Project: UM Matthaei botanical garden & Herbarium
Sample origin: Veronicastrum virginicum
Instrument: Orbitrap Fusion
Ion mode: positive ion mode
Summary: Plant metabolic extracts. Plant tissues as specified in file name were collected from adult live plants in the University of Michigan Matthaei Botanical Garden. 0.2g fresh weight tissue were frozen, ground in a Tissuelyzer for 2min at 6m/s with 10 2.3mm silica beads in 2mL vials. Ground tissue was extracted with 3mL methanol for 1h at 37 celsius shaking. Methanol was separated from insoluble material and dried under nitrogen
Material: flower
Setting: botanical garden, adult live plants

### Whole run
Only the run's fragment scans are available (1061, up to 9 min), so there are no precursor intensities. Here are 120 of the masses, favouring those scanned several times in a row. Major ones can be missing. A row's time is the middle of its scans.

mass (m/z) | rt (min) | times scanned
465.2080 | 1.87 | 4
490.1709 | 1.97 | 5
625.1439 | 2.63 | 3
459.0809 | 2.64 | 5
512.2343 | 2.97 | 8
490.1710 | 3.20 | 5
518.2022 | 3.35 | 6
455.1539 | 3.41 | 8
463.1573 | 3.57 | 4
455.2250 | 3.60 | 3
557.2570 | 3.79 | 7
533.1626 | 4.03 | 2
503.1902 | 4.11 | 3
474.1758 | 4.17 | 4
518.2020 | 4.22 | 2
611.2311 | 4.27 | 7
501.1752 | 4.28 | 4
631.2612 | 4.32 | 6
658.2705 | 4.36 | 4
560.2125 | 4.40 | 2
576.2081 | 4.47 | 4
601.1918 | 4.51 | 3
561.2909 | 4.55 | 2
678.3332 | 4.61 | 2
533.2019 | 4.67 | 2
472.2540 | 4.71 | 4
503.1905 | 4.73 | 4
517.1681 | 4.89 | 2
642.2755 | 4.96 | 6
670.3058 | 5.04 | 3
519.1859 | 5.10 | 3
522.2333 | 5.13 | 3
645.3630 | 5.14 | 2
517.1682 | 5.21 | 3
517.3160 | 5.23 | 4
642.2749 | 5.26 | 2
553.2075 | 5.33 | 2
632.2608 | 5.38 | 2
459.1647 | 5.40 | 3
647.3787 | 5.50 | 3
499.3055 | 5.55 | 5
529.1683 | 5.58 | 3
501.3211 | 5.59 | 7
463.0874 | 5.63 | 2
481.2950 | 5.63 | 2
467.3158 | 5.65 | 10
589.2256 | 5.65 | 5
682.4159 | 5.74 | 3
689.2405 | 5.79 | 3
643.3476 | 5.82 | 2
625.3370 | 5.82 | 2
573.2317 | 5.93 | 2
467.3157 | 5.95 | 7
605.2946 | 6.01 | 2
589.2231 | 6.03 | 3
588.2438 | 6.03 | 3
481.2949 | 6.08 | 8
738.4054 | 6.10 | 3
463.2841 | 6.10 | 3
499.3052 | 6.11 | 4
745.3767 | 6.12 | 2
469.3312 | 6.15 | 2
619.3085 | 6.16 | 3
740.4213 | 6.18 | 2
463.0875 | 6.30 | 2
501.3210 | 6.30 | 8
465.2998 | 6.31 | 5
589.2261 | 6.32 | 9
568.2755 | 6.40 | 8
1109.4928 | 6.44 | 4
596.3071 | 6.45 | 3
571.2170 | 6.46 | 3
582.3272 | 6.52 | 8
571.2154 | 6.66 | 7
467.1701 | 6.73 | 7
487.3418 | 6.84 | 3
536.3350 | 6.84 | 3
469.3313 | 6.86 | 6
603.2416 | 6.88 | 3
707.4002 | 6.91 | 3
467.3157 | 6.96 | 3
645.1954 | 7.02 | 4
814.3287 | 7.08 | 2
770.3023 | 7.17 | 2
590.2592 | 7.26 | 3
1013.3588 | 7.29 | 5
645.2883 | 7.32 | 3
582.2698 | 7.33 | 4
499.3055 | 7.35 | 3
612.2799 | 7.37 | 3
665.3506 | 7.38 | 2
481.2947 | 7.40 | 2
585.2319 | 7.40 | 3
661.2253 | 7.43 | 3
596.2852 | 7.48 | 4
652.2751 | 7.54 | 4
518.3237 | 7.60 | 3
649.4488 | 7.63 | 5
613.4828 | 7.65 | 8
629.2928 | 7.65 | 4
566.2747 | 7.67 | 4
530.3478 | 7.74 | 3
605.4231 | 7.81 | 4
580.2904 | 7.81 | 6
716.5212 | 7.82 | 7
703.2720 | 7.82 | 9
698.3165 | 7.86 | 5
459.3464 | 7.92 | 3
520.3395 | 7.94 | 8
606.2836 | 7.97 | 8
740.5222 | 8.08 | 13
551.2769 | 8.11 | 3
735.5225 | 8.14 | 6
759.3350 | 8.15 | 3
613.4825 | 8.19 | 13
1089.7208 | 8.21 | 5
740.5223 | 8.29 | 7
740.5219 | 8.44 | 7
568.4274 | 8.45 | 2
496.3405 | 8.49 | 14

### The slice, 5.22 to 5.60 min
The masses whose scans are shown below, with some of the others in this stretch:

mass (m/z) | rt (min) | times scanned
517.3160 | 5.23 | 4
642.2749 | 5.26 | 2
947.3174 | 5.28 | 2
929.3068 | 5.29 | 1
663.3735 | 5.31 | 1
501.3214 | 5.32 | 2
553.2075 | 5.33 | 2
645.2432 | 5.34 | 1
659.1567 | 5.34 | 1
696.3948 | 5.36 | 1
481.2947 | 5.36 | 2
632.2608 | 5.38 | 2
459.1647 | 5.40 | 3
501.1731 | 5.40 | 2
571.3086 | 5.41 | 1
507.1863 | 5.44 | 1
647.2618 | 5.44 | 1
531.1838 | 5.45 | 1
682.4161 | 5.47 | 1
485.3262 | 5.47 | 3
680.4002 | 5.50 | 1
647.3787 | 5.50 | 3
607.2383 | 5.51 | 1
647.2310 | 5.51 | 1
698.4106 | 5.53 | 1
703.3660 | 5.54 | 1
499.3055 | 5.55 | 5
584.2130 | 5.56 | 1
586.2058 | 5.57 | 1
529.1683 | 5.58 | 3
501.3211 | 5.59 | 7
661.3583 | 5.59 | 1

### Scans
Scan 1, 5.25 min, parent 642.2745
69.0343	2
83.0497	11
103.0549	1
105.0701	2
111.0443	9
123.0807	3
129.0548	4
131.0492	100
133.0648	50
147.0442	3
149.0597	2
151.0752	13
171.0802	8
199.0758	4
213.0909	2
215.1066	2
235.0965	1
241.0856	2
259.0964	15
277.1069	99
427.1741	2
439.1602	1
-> Likely formula C30H40O14 ([M+NH4]+, ion C30H44NO14+). Estimated probability 0.97. Likely class: Prenol lipids.
Peak assignments: m/z 277.1069 C15H17O5+ | m/z 259.0964 C15H15O4+ | m/z 171.0802 C12H11O+ | m/z 151.0752 C9H11O2+ | m/z 133.0648 C9H9O+ | m/z 111.0443 C6H7O2+ | m/z 83.0497 C5H7O+

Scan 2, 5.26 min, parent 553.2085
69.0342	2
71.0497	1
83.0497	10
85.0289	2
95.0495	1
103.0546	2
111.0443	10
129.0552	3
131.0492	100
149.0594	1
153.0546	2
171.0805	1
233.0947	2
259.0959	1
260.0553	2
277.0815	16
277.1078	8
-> Tentative composition C30H33O10+. Estimated probability 0.64.
Peak assignments: m/z 277.1078 C15H17O5+ | m/z 111.0443 C6H7O2+ | m/z 83.0497 C5H7O+

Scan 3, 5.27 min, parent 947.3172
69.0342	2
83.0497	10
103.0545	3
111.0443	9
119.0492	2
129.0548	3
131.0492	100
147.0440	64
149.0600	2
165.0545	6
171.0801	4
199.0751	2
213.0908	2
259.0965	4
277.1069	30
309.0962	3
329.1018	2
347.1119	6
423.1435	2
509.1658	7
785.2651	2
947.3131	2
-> Small ions: 111.0443 C6H7O2+, 83.0497 C5H7O+.

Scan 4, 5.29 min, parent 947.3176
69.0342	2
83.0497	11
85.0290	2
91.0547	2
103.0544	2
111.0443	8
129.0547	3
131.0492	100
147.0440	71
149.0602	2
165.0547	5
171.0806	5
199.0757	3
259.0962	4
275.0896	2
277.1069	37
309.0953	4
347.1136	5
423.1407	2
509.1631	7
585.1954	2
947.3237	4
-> Small ions: 111.0443 C6H7O2+, 83.0497 C5H7O+.

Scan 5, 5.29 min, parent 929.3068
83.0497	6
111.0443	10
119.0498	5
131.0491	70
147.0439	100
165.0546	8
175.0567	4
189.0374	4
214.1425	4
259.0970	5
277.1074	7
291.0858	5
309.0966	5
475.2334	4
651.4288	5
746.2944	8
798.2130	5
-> Likely formula C43H54O21 ([M+Na]+, ion C43H54NaO21+). Estimated probability 0.81. Likely class: Flavonoids. Another ion of the same compound would help confirm this.
Peak assignments: m/z 277.1074 C15H17O5+ | m/z 259.0970 C15H15O4+ | m/z 165.0546 C9H9O3+ | m/z 147.0439 C9H7O2+ | m/z 119.0498 C8H7O+ | m/z 111.0443 C6H7O2+ | m/z 83.0497 C5H7O+

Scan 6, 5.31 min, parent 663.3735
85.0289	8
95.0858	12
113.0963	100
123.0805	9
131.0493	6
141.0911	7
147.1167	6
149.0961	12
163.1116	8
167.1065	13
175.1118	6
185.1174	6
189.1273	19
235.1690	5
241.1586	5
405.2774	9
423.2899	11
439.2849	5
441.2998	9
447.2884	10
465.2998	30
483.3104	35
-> Composition C36H55O11+; not identified further. Estimated probability 0.99. Likely class: Steroids and steroid derivatives.
Peak assignments: m/z 483.3104 C30H43O5+ | m/z 465.2998 C30H41O4+ | m/z 441.2998 C28H41O4+ | m/z 439.2849 C28H39O4+ | m/z 423.2899 C28H39O3+ | m/z 241.1586 C17H21O+ | m/z 235.1690 C15H23O2+ | m/z 189.1273 C13H17O+ | m/z 185.1174 C10H17O3+ | m/z 175.1118 C12H15O+ | m/z 167.1065 C10H15O2+ | m/z 163.1116 C11H15O+ | m/z 149.0961 C10H13O+ | m/z 147.1167 C11H15+ | m/z 141.0911 C8H13O2+ | m/z 123.0805 C8H11O+ | m/z 113.0963 C7H13O+ | m/z 95.0858 C7H11+ | m/z 85.0289 C4H5O2+

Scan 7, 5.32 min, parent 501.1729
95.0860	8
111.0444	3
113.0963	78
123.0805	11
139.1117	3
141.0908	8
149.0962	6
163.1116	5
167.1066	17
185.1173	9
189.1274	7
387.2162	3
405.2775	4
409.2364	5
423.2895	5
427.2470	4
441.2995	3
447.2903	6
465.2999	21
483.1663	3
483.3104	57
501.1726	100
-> Tentative composition C24H30NaO10+. Estimated probability 0.80.
Peak assignments: m/z 501.1726 C24H30NaO10+ (precursor) | m/z 189.1274 C13H17O+ | m/z 185.1173 C10H17O3+ | m/z 167.1066 C10H15O2+ | m/z 163.1116 C11H15O+ | m/z 149.0962 C10H13O+ | m/z 141.0908 C8H13O2+ | m/z 123.0805 C8H11O+ | m/z 113.0963 C7H13O+ | m/z 95.0860 C7H11+

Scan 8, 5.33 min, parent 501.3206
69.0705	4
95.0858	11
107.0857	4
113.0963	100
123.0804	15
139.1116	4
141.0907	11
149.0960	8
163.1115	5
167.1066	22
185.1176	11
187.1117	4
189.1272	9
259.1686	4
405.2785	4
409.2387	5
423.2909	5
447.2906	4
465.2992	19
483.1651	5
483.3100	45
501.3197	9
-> Level 3: related to the [M+H-H2O]+ ion of Cucurbitacin IIb, CC(C)(O)CCC(=O)C(C)(O)C1C(O)CC2(C)C3CC=C4C(CC(O)C(O)C4(C)C)C3(C)C(=O)CC12C, with -H2 (-2.0157 Da). (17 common, 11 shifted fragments) Ion formula C30H45O6+. The scaffold is a hypothesis.
Peak assignments: m/z 501.3197 C30H45O6+ (precursor) | m/z 483.3100 C30H43O5+ loss of H2O | m/z 465.2992 C30H41O4+ loss of 2 H2O | m/z 447.2906 C30H39O3+ loss of 3 H2O | m/z 189.1272 C13H17O+ | m/z 187.1117 C13H15O+ | m/z 185.1176 C10H17O3+ | m/z 167.1066 C10H15O2+ | m/z 163.1115 C11H15O+ | m/z 149.0960 C10H13O+ | m/z 141.0907 C8H13O2+ | m/z 139.1116 C9H15O+ | m/z 123.0804 C8H11O+ | m/z 113.0963 C7H13O+ | m/z 107.0857 C8H11+ | m/z 95.0858 C7H11+ | m/z 69.0705 C5H9+

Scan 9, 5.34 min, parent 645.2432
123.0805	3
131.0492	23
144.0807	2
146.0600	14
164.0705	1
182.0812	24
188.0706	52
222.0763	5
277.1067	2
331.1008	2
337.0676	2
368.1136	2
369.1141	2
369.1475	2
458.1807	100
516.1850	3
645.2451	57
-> Tentative composition C33H39O13+. What was isolated is the M+2 isotope of that ion. Estimated probability 0.61.

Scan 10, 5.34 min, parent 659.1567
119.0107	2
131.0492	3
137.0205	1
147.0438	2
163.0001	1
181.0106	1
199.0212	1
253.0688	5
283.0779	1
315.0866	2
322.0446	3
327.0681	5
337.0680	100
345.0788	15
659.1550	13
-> Likely formula C29H32O16 ([M+Na]+, ion C29H32NaO16+). Estimated probability 0.99.
Possible structures for C29H32O16 [M+Na]+ (probability): 0.20 COc1ccc(-c2cc(=O)c3c(O)c(OC)c(OC4OC(C(=O)O)C(O)C(O)C4OC4OC(C)C(O)C(O)C4O)cc3o2)cc1 | 0.80 none of these
Peak assignments: m/z 659.1550 C29H32NaO16+ (precursor) | m/z 345.0788 C12H18NaO10+ | m/z 337.0680 C17H14NaO6+ | m/z 327.0681 C12H16NaO9+ | m/z 253.0688 C10H14NaO6+

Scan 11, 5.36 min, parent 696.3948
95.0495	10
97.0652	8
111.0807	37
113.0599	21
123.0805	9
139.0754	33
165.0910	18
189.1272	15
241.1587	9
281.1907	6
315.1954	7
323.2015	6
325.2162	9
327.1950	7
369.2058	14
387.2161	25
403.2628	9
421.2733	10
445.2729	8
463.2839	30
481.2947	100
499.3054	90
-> Tentative: arvenin III (C36H54O12, [M+NH4]+), CC(C)(O)C=CC(=O)C(C)(O)C1C(O)CC2(C)C3CC=C4C(CC(OC5OC(CO)C(O)C(O)C5O)C(=O)C4(C)C)C3(C)C(=O)CC12C, or a close isomer.
Peak assignments: m/z 499.3054 C30H43O6+ | m/z 387.2161 C23H31O5+ | m/z 369.2058 C23H29O4+ | m/z 325.2162 C22H29O2+ | m/z 241.1587 C17H21O+ | m/z 165.0910 C10H13O2+ | m/z 139.0754 C8H11O2+ | m/z 113.0599 C6H9O2+ | m/z 111.0807 C7H11O+

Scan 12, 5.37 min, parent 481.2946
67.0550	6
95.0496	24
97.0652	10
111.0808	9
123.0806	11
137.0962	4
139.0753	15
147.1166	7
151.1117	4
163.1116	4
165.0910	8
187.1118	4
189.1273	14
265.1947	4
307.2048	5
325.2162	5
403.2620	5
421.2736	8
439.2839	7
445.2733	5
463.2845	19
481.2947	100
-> Composition C30H41O5+; not identified further. May be an in-source fragment. Estimated probability 1.00.
Peak assignments: m/z 481.2947 C30H41O5+ (precursor) | m/z 463.2845 C30H39O4+ loss of H2O | m/z 445.2733 C30H37O3+ loss of 2 H2O | m/z 439.2839 C28H39O4+ loss of C2H2O | m/z 421.2736 C28H37O3+ loss of C2H4O2 | m/z 403.2620 C28H35O2+ loss of C2H6O3 | m/z 325.2162 C22H29O2+ | m/z 307.2048 C22H27O+ | m/z 265.1947 C20H25+ | m/z 189.1273 C13H17O+ | m/z 187.1118 C13H15O+ | m/z 165.0910 C10H13O2+ | m/z 163.1116 C11H15O+ | m/z 151.1117 C10H15O+ | m/z 147.1166 C11H15+ | m/z 139.0753 C8H11O2+ | m/z 137.0962 C9H13O+ | m/z 123.0806 C8H11O+ | m/z 111.0808 C7H11O+ | m/z 97.0652 C6H9O+ | m/z 95.0496 C6H7O+ | m/z 67.0550 C5H7+

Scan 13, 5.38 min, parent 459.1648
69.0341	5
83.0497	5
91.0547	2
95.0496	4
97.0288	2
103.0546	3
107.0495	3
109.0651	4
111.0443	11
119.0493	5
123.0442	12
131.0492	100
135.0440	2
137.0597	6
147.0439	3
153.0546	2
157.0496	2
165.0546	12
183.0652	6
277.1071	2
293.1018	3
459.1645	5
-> Tentative composition C24H27O9+. Estimated probability 0.79.
Peak assignments: m/z 459.1645 C24H27O9+ (precursor) | m/z 183.0652 C9H11O4+ | m/z 165.0546 C9H9O3+ | m/z 137.0597 C8H9O2+ | m/z 123.0442 C7H7O2+ | m/z 119.0493 C8H7O+ | m/z 111.0443 C6H7O2+ | m/z 95.0496 C6H7O+ | m/z 83.0497 C5H7O+ | m/z 69.0341 C4H5O+

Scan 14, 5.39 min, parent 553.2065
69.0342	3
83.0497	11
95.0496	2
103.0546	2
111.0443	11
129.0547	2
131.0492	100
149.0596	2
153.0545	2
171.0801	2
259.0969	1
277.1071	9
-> Tentative composition C30H33O10+. Estimated probability 0.64.
Peak assignments: m/z 277.1071 C15H17O5+ | m/z 111.0443 C6H7O2+ | m/z 83.0497 C5H7O+

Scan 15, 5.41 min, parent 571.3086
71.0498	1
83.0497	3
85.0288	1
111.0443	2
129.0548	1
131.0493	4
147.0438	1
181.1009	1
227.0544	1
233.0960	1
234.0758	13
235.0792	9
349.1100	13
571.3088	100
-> Small ions: 111.0443 C6H7O2+, 85.0288 C4H5O2+, 83.0497 C5H7O+, 71.0498 C4H7O+.

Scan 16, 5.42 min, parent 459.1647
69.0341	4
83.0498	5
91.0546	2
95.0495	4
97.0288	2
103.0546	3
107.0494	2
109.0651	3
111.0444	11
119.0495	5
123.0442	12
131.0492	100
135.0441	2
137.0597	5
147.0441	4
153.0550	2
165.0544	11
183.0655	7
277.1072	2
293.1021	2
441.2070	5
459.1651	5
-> Tentative composition C24H27O9+. Estimated probability 0.79.
Peak assignments: m/z 459.1651 C24H27O9+ (precursor) | m/z 183.0655 C9H11O4+ | m/z 165.0544 C9H9O3+ | m/z 147.0441 C9H7O2+ | m/z 137.0597 C8H9O2+ | m/z 123.0442 C7H7O2+ | m/z 119.0495 C8H7O+ | m/z 111.0444 C6H7O2+ | m/z 83.0498 C5H7O+ | m/z 69.0341 C4H5O+

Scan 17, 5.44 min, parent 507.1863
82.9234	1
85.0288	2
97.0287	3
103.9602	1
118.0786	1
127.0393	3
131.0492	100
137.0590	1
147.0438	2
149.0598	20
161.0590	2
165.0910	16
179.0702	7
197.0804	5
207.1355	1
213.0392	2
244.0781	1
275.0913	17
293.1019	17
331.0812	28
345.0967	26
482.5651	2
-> Composition C25H31O11+; not identified further. Estimated probability 1.00.
Peak assignments: m/z 345.0967 C18H17O7+ | m/z 331.0812 C17H15O7+ | m/z 293.1019 C15H17O6+ | m/z 275.0913 C15H15O5+ | m/z 197.0804 C10H13O4+ | m/z 179.0702 C10H11O3+ | m/z 165.0910 C10H13O2+ | m/z 149.0598 C9H9O2+

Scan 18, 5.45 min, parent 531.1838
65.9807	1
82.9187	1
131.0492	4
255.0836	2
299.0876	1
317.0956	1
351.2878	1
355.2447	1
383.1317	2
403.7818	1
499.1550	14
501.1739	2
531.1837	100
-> Tentative composition C25H32NaO11+. A better scan would help confirm this.

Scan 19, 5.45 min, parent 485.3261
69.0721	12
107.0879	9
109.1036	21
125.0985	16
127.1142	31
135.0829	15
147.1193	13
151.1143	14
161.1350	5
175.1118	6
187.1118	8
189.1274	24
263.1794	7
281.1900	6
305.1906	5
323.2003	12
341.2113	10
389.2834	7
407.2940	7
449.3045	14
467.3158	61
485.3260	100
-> Likely formula C30H44O5 ([M+H]+, ion C30H45O5+). Estimated probability 0.88. Likely class: Steroids and steroid derivatives.
Peak assignments: m/z 485.3260 C30H45O5+ (precursor) | m/z 467.3158 C30H43O4+ loss of H2O | m/z 449.3045 C30H41O3+ loss of 2 H2O | m/z 407.2940 C28H39O2+ loss of C2H6O3 | m/z 389.2834 C28H37O+ | m/z 341.2113 C22H29O3+ | m/z 323.2003 C22H27O2+ | m/z 281.1900 C20H25O+ | m/z 263.1794 C20H23+ | m/z 189.1274 C13H17O+ | m/z 187.1118 C13H15O+ | m/z 175.1118 C12H15O+

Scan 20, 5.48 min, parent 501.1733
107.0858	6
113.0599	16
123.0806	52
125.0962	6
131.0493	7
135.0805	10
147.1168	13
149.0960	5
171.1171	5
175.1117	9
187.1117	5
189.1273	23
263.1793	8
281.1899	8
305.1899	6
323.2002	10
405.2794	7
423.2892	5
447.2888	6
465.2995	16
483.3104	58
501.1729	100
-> Small ions: 171.1171 C13H15+, 147.1168 C11H15+, 113.0599 C6H9O2+, 107.0858 C8H11+.

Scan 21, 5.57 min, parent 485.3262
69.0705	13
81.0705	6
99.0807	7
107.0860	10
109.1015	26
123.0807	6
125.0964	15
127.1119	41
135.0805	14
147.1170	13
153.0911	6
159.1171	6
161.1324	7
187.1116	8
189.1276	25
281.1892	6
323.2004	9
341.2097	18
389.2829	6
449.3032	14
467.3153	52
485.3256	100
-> Likely formula C30H44O5 ([M+H]+, ion C30H45O5+). Estimated probability 0.86.
Peak assignments: m/z 485.3256 C30H45O5+ (precursor) | m/z 467.3153 C30H43O4+ loss of H2O | m/z 389.2829 C28H37O+ | m/z 323.2004 C22H27O2+ | m/z 281.1892 C20H25O+ | m/z 189.1276 C13H17O+ | m/z 187.1116 C13H15O+ | m/z 161.1324 C12H17+ | m/z 159.1171 C12H15+ | m/z 153.0911 C9H13O2+ | m/z 147.1170 C11H15+ | m/z 135.0805 C9H11O+ | m/z 127.1119 C8H15O+ | m/z 125.0964 C8H13O+ | m/z 123.0807 C8H11O+ | m/z 109.1015 C8H13+ | m/z 107.0860 C8H11+ | m/z 99.0807 C6H11O+ | m/z 81.0705 C6H9+ | m/z 69.0705 C5H9+

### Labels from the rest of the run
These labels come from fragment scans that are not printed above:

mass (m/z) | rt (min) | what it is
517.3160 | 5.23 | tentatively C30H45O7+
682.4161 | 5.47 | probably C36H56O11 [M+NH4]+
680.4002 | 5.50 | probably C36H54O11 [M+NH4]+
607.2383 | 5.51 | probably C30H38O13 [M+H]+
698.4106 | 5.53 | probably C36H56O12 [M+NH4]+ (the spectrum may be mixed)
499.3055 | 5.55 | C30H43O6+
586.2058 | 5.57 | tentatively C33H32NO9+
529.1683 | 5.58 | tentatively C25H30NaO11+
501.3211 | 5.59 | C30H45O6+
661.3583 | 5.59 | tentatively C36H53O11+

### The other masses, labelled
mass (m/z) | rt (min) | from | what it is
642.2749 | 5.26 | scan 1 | probably C30H40O14 [M+NH4]+
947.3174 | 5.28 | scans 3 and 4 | unknown
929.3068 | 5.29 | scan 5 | probably C43H54O21 [M+Na]+
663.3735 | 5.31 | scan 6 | C36H55O11+
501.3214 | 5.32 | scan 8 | C30H45O6+
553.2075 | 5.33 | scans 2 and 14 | tentatively C30H33O10+
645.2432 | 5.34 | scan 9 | perhaps an isotope peak of C33H39O13+
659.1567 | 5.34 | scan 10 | probably C29H32O16 [M+Na]+
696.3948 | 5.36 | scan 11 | tentatively arvenin III or an isomer, C36H54O12 [M+NH4]+
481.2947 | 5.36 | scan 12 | C30H41O5+
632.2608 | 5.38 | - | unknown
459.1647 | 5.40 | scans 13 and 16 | tentatively C24H27O9+
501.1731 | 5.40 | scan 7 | tentatively C24H30NaO10+
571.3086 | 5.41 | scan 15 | unknown
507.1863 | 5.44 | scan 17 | C25H31O11+
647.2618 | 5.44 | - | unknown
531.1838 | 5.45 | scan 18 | tentatively C25H32NaO11+
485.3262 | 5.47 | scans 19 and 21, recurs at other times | probably C30H44O5 [M+H]+ (perhaps background, or a peak's tail)
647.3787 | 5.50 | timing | probably [M+H-H2O]+ of the molecule that gives 682.4161 (C36H56O11)
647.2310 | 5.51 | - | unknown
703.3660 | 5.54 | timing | probably [M+Na]+ of the molecule that gives 698.4106 (C36H56O12)
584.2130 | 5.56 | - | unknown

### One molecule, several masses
- At 5.47 min, 2 masses probably come from one molecule, C36H56O11: 682.4161 [M+NH4]+ and 647.3787 [M+H-H2O]+.
- At 5.53 min, 2 masses probably come from one molecule, C36H56O12: 698.4106 [M+NH4]+ and 703.3660 [M+Na]+.